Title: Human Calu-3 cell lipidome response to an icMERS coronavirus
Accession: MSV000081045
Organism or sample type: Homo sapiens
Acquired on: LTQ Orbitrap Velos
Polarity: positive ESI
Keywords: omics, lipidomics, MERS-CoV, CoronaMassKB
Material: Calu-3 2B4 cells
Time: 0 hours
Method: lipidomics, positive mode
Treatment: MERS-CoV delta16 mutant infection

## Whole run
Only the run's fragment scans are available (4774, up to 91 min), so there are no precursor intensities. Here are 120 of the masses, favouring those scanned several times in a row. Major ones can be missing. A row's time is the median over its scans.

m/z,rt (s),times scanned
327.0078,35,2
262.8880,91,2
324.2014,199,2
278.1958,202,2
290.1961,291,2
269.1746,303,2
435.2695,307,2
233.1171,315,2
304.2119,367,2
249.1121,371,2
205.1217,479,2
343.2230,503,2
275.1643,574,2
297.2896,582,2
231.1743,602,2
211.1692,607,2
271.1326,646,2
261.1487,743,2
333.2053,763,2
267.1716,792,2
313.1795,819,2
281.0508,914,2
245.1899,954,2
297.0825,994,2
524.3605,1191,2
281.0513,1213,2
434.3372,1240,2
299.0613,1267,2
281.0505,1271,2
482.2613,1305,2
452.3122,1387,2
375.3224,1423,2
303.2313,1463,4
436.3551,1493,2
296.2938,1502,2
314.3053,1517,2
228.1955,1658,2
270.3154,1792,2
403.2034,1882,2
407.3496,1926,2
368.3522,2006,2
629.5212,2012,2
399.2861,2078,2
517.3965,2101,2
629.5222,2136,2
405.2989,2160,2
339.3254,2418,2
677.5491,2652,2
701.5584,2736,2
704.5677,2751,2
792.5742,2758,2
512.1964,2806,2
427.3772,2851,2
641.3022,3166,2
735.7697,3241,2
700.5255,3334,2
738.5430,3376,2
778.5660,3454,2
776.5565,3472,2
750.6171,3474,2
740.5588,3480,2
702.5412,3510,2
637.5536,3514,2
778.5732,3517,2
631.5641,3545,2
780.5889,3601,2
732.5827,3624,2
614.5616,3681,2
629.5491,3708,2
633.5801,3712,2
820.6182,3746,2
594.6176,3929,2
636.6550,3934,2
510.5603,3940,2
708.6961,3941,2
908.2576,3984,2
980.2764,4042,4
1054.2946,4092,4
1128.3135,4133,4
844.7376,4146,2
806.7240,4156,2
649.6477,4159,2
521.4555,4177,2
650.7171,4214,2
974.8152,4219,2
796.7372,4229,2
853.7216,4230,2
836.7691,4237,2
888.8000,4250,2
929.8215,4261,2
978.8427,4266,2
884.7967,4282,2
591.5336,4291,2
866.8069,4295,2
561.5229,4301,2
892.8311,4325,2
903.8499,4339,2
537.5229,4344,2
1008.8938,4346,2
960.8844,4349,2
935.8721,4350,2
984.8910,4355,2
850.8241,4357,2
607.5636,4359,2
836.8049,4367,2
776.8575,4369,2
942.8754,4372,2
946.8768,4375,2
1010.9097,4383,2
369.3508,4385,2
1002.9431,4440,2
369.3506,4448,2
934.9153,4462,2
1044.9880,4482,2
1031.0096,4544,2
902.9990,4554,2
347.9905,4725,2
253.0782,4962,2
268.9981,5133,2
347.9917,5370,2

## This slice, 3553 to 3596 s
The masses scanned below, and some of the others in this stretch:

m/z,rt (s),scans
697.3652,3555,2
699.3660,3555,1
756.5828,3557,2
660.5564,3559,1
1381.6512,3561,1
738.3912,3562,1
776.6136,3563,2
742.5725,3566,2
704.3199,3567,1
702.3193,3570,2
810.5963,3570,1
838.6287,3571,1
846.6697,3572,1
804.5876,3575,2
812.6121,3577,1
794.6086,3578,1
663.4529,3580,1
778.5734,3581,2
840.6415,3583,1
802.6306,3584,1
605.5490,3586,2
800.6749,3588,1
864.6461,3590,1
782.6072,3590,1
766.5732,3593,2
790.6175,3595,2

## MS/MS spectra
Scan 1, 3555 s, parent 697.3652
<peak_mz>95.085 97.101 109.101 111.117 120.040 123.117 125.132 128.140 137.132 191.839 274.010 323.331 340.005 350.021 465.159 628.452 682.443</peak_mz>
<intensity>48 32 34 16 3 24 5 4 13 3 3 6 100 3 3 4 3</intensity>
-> Small ions: 137.132 C10H17+, 125.132 C9H17+, 123.117 C9H15+, 111.117 C8H15+, 109.101 C8H13+, 97.101 C7H13+, 95.085 C7H11+. No confident formula. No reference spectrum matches.

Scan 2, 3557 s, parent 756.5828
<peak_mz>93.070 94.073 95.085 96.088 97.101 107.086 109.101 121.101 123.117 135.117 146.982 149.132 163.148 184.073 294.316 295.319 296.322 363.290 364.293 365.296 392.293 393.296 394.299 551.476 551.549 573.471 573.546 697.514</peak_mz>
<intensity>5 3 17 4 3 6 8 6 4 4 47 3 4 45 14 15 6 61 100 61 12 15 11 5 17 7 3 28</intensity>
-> Small ions: 121.101 C9H13+, 109.101 C8H13+, 107.086 C8H11+, 95.085 C7H11+, 93.070 C7H9+. No confident formula. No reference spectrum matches.

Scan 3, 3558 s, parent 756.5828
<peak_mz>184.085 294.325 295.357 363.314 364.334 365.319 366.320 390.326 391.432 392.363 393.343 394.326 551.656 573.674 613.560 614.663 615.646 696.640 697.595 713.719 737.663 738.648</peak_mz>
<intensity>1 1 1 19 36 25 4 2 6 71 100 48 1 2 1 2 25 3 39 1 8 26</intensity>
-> Tentative composition C43H81NO7P+. What was isolated is the M+2 isotope of that ion.

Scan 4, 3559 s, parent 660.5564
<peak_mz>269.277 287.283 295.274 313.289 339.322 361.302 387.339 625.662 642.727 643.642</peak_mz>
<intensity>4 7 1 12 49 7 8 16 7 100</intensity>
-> Tentative composition C41H74NO5+. This scan alone may not settle the call. Much of the strong signal is not assigned to this ion.

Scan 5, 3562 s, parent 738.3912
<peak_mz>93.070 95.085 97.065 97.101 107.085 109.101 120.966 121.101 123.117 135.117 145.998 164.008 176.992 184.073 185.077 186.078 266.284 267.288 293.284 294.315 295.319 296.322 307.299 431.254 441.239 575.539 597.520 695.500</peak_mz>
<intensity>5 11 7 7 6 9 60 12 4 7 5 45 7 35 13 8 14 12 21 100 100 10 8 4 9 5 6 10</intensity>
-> Small ions: 135.117 C10H15+, 121.101 C9H13+, 109.101 C8H13+, 107.085 C8H11+, 97.101 C7H13+, 97.065 C6H9O+, 95.085 C7H11+, 93.070 C7H9+. No confident formula. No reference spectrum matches.

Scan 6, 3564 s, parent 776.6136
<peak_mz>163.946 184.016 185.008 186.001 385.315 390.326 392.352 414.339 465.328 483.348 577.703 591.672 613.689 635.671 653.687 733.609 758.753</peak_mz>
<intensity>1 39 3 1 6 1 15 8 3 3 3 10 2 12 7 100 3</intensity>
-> Likely the lipid PC 35:0 (C43H86NO8P, [M+H]+). This scan alone may not settle the call. (p = 0.79).
Annotated peaks: 184.016 C7H7NO3P+; 392.352 C25H46NO2+; 733.609 C42H86O7P+ loss of HNCO

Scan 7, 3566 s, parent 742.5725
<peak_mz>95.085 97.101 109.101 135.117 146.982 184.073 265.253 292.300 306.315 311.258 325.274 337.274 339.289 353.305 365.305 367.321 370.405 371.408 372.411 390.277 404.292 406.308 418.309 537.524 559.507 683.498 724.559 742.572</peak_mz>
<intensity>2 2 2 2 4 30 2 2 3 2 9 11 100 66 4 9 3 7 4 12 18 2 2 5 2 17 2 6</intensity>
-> Tentative composition C42H81NO7P+.
Annotated peaks: 184.073 C5H15NO4P+; 325.274 C20H37O3+; 337.274 C21H37O3+; 339.289 C21H39O3+; 353.305 C22H41O3+; 365.305 C23H41O3+; 367.321 C23H43O3+; 390.277 C20H41NO4P+; 404.292 C21H43NO4P+; 537.524 C35H69O3+; 683.498 C39H72O7P+ loss of C3H9N; 742.572 precursor

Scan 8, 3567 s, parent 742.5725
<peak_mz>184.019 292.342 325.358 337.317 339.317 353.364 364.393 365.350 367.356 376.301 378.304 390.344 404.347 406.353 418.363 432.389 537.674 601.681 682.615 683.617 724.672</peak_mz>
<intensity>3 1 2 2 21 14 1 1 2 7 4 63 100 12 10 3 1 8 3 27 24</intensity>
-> Tentative composition C42H81NO7P+. This scan alone may not settle the call.

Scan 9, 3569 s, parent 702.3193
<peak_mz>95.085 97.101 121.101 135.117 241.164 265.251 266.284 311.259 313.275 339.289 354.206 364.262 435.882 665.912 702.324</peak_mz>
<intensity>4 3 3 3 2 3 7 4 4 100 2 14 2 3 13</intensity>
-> Ranked ion formulas (unconfirmed): C31H54NNaO13P+ 0.08. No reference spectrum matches.

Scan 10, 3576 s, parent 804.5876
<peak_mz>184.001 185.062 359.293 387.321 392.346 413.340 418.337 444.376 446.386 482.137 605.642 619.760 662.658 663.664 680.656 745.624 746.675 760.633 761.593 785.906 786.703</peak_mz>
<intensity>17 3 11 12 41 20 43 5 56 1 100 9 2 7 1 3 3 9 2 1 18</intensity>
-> The ion is C47H83NO7P+. This scan alone may not settle the call.

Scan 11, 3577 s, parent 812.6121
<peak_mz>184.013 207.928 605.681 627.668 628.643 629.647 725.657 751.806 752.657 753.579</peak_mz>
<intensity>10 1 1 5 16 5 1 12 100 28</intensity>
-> Tentative composition C46H87NO8P+. This scan alone may not settle the call. Much of the strong signal is not assigned to this ion.

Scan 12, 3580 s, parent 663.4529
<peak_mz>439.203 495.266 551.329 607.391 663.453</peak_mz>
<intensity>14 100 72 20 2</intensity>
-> Likely Tris(2,4-di-tert-butylphenyl)phosphate, CC(C)(C)c1ccc(OP(=O)(Oc2ccc(C(C)(C)C)cc2C(C)(C)C)Oc2ccc(C(C)(C)C)cc2C(C)(C)C)c(C(C)(C)C)c1 or a close isomer (C42H63O4P, [M+H]+). (p = 0.75). Class: Organic phosphoric acids and derivatives.
Ranked candidates for C42H63O4P [M+H]+: Tris(2,4-di-tert-butylphenyl)phosphate, CC(C)(C)c1ccc(OP(=O)(Oc2ccc(C(C)(C)C)cc2C(C)(C)C)Oc2ccc(C(C)(C)C)cc2C(C)(C)C)c(C(C)(C)C)c1 (40%); tris(3,5-ditert-butylphenyl) phosphate, CC(C)(C)c1cc(OP(=O)(Oc2cc(C(C)(C)C)cc(C(C)(C)C)c2)Oc2cc(C(C)(C)C)cc(C(C)(C)C)c2)cc(C(C)(C)C)c1 (4%); other (56%)
Annotated peaks: 439.203 C26H32O4P+; 495.266 C30H40O4P+; 551.329 C34H48O4P+; 607.391 C38H56O4P+ loss of C4H8; 663.453 precursor

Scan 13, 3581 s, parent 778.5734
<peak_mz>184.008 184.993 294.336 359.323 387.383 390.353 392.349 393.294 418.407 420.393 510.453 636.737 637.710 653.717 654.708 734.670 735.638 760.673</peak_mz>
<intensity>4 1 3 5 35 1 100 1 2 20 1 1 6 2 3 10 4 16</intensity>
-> Tentative composition C45H81NO7P+. This scan alone may not settle the call.

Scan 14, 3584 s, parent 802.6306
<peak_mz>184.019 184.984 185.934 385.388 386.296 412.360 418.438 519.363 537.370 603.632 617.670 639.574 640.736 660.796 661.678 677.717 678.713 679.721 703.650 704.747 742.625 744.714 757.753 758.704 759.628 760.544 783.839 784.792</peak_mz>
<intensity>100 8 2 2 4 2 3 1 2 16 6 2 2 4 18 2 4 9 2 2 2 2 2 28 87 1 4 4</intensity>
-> Tentative composition C45H89NO8P+. Much of the strong signal is not assigned to this ion.

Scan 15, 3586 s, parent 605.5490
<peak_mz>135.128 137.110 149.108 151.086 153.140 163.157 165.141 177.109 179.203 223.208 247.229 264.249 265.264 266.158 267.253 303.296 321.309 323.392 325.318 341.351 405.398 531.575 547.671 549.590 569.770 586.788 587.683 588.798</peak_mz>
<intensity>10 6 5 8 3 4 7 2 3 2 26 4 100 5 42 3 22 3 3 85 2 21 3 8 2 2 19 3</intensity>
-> The ion is C39H73O4+. This scan alone may not settle the call. Much of the strong signal is not assigned to this ion.

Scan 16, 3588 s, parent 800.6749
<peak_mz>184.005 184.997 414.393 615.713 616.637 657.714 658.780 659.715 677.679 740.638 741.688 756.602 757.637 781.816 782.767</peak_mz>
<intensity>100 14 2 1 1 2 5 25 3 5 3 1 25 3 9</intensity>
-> Tentative composition C50H90NO6+. Much of the strong signal is not assigned to this ion.

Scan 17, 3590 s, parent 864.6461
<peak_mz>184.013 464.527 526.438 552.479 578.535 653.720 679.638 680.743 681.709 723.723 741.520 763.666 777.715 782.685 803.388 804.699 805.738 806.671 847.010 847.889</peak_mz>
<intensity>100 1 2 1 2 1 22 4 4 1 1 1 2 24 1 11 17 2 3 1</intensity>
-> Tentative composition C50H91NO8P+. (p = 0.58).
Annotated peaks: 679.638 C47H83O2+

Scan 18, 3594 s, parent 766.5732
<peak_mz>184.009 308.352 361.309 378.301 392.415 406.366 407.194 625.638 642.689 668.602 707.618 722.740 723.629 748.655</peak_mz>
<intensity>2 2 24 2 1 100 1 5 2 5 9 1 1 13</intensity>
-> The ion is C44H81NO7P+. (p = 0.98). Class: Glycerophospholipids. This scan alone may not settle the call.
Annotated peaks: 361.309 C24H41O2+; 406.366 C26H48NO2+

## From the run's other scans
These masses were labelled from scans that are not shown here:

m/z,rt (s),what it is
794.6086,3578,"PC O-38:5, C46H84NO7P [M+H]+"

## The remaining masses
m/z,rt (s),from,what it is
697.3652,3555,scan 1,unlabelled
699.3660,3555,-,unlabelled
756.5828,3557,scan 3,perhaps an isotope peak of C43H81NO7P+
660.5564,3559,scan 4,tentatively C41H74NO5+ (the spectrum may be mixed)
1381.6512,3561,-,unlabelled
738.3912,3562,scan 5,unlabelled
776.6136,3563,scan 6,"likely PC 35:0, C43H86NO8P [M+H]+"
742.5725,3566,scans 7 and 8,tentatively C42H81NO7P+
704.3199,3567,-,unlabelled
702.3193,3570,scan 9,unlabelled
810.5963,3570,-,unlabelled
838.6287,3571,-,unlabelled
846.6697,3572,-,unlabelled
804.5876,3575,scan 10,probably C47H83NO7P+
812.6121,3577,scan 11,tentatively C46H87NO8P+ (the spectrum may be mixed)
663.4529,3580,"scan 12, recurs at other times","likely Tris(2,4-di-tert-butylphenyl)phosphate or an isomer, C42H63O4P [M+H]+, usually a lab contaminant (perhaps background, or a peak's tail)"
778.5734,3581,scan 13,tentatively C45H81NO7P+
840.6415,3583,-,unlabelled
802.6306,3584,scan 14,tentatively C45H89NO8P+ (the spectrum may be mixed)
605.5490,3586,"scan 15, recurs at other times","probably C39H73O4+ (the spectrum may be mixed) (perhaps background, or a peak's tail)"
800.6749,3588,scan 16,tentatively C50H90NO6+ (the spectrum may be mixed)
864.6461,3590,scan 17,tentatively C50H91NO8P+
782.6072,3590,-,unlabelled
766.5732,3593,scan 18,probably C44H81NO7P+
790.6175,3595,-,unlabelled